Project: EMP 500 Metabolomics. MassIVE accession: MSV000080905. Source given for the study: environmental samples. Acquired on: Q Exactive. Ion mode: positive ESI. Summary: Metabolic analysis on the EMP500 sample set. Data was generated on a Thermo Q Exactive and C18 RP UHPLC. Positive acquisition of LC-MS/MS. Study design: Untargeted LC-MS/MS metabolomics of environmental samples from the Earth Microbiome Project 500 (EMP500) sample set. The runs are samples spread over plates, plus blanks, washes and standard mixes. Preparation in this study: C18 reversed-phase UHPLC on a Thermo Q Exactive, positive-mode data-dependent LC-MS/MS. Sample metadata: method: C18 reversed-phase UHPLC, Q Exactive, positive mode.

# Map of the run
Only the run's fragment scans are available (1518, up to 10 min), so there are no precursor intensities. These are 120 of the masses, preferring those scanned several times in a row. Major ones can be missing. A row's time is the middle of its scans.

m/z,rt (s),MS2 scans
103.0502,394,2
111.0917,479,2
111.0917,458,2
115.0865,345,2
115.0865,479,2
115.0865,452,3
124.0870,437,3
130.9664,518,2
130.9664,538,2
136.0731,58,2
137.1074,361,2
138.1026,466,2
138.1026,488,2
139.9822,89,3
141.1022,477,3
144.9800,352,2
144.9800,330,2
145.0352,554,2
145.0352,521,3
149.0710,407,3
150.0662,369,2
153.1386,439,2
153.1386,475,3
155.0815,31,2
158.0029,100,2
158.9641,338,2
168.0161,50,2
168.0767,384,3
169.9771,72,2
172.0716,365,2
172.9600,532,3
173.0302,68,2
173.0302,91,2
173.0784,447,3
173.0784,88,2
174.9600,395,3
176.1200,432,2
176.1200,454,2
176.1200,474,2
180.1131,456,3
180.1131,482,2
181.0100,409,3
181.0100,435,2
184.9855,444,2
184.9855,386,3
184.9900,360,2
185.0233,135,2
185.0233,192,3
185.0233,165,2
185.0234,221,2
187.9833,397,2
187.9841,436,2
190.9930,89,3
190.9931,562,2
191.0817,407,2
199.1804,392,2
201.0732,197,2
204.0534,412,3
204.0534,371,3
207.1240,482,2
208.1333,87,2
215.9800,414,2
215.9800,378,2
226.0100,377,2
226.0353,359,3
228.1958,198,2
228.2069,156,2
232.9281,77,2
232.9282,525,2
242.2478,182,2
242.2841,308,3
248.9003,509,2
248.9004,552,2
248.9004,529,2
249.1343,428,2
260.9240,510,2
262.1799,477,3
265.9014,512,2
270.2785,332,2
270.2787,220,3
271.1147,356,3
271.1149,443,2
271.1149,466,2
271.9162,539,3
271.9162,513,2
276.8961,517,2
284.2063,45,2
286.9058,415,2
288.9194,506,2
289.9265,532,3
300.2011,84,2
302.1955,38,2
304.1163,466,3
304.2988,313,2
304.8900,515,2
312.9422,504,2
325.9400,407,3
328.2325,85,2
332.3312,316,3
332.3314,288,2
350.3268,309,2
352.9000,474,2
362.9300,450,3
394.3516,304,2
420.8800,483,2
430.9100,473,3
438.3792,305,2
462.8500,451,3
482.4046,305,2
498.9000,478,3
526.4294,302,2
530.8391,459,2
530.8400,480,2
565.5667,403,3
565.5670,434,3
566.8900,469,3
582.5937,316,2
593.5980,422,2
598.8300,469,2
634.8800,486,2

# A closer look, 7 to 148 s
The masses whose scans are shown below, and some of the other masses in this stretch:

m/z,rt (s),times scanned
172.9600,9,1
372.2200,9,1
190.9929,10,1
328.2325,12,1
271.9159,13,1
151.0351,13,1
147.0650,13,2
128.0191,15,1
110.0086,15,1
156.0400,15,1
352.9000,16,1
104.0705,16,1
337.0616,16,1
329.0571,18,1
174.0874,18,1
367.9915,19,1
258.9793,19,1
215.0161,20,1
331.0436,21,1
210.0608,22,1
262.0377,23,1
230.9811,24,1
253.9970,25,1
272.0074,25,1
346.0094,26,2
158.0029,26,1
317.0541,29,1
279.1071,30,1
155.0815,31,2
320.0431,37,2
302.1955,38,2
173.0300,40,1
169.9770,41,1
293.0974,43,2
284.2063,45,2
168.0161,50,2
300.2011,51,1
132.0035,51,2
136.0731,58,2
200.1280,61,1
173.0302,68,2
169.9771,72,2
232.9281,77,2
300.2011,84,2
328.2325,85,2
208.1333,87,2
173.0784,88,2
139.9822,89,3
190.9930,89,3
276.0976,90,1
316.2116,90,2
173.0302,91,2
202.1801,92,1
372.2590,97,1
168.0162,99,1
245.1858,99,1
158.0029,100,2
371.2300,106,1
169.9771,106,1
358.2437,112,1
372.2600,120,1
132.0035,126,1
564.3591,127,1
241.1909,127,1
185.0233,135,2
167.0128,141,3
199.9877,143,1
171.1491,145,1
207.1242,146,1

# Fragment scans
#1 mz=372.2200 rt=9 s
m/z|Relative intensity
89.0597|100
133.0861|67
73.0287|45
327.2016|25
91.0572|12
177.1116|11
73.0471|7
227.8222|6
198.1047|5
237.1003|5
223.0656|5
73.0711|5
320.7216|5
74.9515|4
Ranked ion formulas (unconfirmed): C19H34NO4S+, score 0.83. The first would be C19H33NO4S as [M+H]+. Under C19H34NO4S+: peaks explained: 91.0572 C4H11S+, 73.0287 C3H5O2+. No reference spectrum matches.

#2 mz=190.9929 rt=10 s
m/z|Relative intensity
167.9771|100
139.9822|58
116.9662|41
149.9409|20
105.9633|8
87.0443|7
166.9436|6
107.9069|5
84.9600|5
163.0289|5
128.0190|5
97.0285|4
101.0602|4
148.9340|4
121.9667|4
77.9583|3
Reads as inorganic or metal-containing ion. (p = 0.80)

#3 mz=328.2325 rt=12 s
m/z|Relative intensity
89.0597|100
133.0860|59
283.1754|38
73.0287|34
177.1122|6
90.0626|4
[M+NH4]+ of C14H30O7; best candidate, uncertain: CCOCCOCCOCCOCCOCCOCCO. (p = 0.61). Class: Organooxygen compounds.
Assigned peaks: 73.0287 C3H5O2+; 89.0597 C4H9O2+; 133.0860 C6H13O3+; 177.1122 C8H17O4+; 283.1754 C12H27O7+
Candidates for C14H30O7 [M+NH4]+, with the chance of each: 0.61 CCOCCOCCOCCOCCOCCOCCO; 0.39 something else

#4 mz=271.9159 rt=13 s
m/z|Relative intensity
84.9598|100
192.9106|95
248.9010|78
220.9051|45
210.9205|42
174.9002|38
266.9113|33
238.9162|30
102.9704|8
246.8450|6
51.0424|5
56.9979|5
Reads as inorganic or metal-containing ion. (p = 0.80)

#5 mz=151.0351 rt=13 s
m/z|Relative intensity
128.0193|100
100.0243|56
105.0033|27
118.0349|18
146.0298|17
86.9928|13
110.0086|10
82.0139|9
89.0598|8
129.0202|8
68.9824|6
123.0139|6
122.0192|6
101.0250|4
Reads as magnesium adduct ion (MgC5H7N2O2+). (p = 0.79)

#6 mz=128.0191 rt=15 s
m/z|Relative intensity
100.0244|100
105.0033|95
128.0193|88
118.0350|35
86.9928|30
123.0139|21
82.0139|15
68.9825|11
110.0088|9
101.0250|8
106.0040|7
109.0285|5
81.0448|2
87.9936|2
Reads as magnesium adduct ion (MgC3H6NO3+). (p = 0.73)

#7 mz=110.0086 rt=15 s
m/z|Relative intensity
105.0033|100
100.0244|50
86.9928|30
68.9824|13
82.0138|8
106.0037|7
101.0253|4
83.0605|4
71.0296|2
Reads as magnesium adduct ion (MgC3H4NO2+). (p = 0.96)

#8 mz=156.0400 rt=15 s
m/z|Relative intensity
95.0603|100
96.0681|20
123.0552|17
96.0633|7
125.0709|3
No formula scored well. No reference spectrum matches.

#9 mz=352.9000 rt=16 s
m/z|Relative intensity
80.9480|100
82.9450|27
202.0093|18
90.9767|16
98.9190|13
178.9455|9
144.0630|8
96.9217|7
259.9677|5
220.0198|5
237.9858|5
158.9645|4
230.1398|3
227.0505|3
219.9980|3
Reads as inorganic or metal-containing ion. (p = 0.80)

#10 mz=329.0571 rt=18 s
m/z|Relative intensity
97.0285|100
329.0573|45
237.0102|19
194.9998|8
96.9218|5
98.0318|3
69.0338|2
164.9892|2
Fragments with one fitting formula: 97.0285 C5H5O2+. Ranked ion formulas (unconfirmed): C17H14O5P+, score 0.40; C18H14ClO4+, score 0.20. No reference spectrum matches.

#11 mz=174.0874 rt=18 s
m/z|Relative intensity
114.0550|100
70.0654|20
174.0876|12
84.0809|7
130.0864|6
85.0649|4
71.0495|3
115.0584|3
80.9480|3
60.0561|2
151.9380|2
[M+H]+ of C6H11N3O3; best candidate, uncertain: 2-oxoarginine, N=C(N)NCCCC(=O)C(=O)O. (p = 0.68). Class: Carboxylic acids and derivatives.
Assigned peaks: 70.0654 C4H8N+; 84.0809 C5H10N+; 114.0550 C5H8NO2+; 174.0876 C6H12N3O3+ (precursor)
Candidates for C6H11N3O3 [M+H]+, with the chance of each: 0.68 2-oxoarginine, N=C(N)NCCCC(=O)C(=O)O; 0.32 something else

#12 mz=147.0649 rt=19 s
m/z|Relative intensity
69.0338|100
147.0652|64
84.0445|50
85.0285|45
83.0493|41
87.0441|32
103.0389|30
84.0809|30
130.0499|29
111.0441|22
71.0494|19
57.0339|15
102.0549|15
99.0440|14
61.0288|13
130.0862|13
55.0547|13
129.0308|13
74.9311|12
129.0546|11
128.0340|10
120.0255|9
Mass differences fit H2O to 129.0546, 2 H2O to 111.0441, C2H4O2 to 87.0441, CH2O2 + H2O to 83.0493. Fragments with one fitting formula: 129.0546 C6H9O3+, 103.0389 C4H7O3+, 102.0549 C4H8NO2+, 99.0440 C5H7O2+, 87.0441 C4H7O2+, 85.0285 C4H5O2+, 84.0809 C5H10N+, 84.0445 C4H6NO+, 83.0493 C5H7O+, 71.0494 C4H7O+, 69.0338 C4H5O+, 61.0288 C2H5O2+, 57.0339 C3H5O+, 55.0547 C4H7+. Commonly read as 84.0809 (lysine or pipecolate immonium), 84.0445 (glutamate or glutamine fragment), though other structures fit. No formula scored well. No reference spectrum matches.

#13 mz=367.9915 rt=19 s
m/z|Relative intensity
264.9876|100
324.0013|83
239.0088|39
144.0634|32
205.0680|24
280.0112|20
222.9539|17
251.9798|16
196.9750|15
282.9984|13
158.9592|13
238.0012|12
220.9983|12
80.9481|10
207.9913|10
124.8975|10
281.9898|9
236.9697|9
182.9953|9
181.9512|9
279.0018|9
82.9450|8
Reads as metal adduct ion. (p = 0.78)

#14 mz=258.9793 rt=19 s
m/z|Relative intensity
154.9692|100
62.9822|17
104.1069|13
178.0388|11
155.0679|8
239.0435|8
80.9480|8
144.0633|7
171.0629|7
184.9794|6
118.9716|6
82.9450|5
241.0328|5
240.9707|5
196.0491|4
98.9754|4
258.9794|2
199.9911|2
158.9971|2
Reads as inorganic or metal-containing ion. (p = 0.80)

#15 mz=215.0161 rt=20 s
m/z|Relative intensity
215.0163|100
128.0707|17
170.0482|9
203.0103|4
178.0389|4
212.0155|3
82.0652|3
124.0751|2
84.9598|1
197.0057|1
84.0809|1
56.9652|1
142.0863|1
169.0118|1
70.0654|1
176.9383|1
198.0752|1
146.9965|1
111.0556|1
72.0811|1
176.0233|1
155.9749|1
Composition C6H8NaO7+; not identified further. This ion alone may not settle the call.

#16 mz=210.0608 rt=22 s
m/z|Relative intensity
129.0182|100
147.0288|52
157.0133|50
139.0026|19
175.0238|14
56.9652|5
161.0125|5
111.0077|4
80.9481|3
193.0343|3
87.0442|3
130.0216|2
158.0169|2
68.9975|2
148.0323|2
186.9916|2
[M+NH4]+ of Citric acid (C6H8O7); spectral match. O=C(O)CC(O)(CC(=O)O)C(=O)O. (Organic acids and derivatives > Carboxylic acids and derivatives).
Assigned peaks: 68.9975 C3HO2+; 111.0077 C5H3O3+; 129.0182 C5H5O4+; 147.0288 C5H7O5+; 157.0133 C6H5O5+; 175.0238 C6H7O6+; 193.0343 C6H9O7+

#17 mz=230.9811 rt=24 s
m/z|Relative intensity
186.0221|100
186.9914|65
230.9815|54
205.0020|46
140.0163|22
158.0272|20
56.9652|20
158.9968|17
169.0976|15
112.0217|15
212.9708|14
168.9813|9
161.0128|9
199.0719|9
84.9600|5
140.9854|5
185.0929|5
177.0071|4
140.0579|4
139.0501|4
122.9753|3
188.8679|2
Mass differences fit H2O to 212.9708, CO2 to 186.9914. No formula scored well. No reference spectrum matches.

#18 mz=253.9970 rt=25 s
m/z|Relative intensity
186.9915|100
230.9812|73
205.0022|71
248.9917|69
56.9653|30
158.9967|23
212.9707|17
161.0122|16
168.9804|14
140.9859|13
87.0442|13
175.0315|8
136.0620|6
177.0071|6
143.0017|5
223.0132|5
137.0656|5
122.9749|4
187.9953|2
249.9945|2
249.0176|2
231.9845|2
Reads as calcium adduct ion (CaC8H8NO6+). (p = 0.80)

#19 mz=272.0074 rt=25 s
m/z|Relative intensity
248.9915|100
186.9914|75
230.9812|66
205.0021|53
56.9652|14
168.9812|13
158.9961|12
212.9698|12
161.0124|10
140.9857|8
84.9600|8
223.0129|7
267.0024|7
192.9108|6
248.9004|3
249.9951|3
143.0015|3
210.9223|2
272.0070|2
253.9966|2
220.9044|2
Reads as metal adduct ion. (p = 0.64)

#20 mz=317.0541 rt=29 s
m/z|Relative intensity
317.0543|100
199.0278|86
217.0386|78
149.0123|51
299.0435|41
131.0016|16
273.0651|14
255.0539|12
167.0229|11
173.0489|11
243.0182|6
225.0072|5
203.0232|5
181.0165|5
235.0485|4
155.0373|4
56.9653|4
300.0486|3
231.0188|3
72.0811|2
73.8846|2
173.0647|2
Mass differences fit H2O to 299.0435, CO2 to 273.0651. No formula scored well. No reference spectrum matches.

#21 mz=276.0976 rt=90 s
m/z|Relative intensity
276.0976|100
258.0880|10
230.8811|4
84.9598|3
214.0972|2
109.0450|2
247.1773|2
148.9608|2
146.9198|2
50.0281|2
Best ion formula, uncertain: C13H14N3O4+.

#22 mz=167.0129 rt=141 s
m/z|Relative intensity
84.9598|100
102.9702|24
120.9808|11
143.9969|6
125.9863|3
Reads as inorganic or metal-containing ion. (p = 0.80)

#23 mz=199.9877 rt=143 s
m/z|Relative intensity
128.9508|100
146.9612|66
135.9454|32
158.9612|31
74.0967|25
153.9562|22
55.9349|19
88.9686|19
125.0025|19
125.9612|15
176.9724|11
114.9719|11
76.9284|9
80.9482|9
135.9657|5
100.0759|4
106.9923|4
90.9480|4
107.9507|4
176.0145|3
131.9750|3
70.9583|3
Reads as inorganic or metal-containing ion. (p = 0.80)

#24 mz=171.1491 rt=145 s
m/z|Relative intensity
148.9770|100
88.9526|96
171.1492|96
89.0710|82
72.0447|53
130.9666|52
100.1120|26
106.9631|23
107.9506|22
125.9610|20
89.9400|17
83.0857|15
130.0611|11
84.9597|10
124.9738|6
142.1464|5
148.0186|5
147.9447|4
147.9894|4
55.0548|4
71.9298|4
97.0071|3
Ion C9H19N2O+, likely [M+H]+ of C9H18N2O; structure open. Much of the strong signal is not assigned to this ion.

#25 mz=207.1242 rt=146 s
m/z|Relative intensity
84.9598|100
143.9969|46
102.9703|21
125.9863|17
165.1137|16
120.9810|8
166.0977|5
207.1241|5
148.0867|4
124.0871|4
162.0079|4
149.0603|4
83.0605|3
Best ion formula, uncertain: C10H15N4O+. The call may need more than this one scan. Much of the strong signal is not assigned to this ion.

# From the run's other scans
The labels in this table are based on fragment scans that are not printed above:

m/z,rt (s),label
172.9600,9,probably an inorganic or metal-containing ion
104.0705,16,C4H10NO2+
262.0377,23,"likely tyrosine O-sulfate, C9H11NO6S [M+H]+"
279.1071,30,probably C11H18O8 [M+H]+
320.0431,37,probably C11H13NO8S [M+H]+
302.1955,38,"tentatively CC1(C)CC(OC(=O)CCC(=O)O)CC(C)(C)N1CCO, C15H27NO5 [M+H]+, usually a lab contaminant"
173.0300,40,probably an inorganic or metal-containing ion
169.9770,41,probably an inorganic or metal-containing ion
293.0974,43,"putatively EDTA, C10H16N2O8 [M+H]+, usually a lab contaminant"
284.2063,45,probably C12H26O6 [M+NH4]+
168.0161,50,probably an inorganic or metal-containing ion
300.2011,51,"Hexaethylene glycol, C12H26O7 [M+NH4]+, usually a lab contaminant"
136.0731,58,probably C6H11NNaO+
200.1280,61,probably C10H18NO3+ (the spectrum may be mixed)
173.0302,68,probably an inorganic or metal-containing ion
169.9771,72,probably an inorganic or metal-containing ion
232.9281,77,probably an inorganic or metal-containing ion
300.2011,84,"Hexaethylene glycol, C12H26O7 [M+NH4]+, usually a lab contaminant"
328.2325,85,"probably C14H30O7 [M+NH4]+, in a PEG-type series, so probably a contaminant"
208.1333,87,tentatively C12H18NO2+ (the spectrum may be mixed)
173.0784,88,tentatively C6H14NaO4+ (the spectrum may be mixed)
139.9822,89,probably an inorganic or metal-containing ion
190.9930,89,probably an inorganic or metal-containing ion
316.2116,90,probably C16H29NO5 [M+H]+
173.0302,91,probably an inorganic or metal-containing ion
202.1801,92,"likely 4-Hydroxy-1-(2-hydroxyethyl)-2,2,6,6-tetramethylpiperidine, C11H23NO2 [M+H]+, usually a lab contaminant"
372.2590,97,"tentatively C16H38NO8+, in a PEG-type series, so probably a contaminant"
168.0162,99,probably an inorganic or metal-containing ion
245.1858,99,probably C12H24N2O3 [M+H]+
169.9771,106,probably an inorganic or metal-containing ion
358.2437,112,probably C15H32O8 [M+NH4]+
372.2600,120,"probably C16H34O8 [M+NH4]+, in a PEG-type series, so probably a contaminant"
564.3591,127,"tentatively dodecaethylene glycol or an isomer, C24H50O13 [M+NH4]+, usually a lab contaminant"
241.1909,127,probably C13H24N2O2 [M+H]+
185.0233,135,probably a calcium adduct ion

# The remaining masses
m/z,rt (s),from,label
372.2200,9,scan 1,unlabelled
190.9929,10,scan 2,probably an inorganic or metal-containing ion
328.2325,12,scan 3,"tentatively CCOCCOCCOCCOCCOCCOCCO, C14H30O7 [M+NH4]+, usually a lab contaminant"
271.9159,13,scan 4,probably an inorganic or metal-containing ion
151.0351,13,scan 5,probably a magnesium adduct ion
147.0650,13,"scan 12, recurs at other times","unlabelled (perhaps background, or a peak's tail)"
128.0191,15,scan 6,probably a magnesium adduct ion
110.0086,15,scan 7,probably a magnesium adduct ion
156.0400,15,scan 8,unlabelled
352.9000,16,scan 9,probably an inorganic or metal-containing ion
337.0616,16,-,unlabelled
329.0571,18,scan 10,unlabelled
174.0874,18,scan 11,"tentatively 2-oxoarginine, C6H11N3O3 [M+H]+"
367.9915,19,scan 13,probably a metal adduct ion
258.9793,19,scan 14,probably an inorganic or metal-containing ion
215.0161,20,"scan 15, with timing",probably [M+Na]+ of the molecule that gives 210.0608 (putatively Citric acid)
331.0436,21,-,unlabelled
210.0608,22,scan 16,"putatively Citric acid, C6H8O7 [M+NH4]+"
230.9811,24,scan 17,unlabelled
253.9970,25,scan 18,probably a calcium adduct ion
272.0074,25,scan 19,probably a metal adduct ion
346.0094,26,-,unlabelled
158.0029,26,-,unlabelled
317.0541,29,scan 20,unlabelled
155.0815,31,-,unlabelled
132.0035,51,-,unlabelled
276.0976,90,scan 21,tentatively C13H14N3O4+
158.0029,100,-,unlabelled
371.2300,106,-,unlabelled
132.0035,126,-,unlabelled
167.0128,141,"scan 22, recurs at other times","probably an inorganic or metal-containing ion (perhaps background, or a peak's tail)"
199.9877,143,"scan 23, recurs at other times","probably an inorganic or metal-containing ion (perhaps background, or a peak's tail)"
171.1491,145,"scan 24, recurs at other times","probably C9H18N2O [M+H]+ (the spectrum may be mixed) (perhaps background, or a peak's tail)"
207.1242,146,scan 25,tentatively C10H15N4O+ (the spectrum may be mixed)

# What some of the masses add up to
- At 22 s, 2 masses probably come from one molecule, putatively Citric acid (C6H8O7): 210.0608 [M+NH4]+ and 215.0161 [M+Na]+.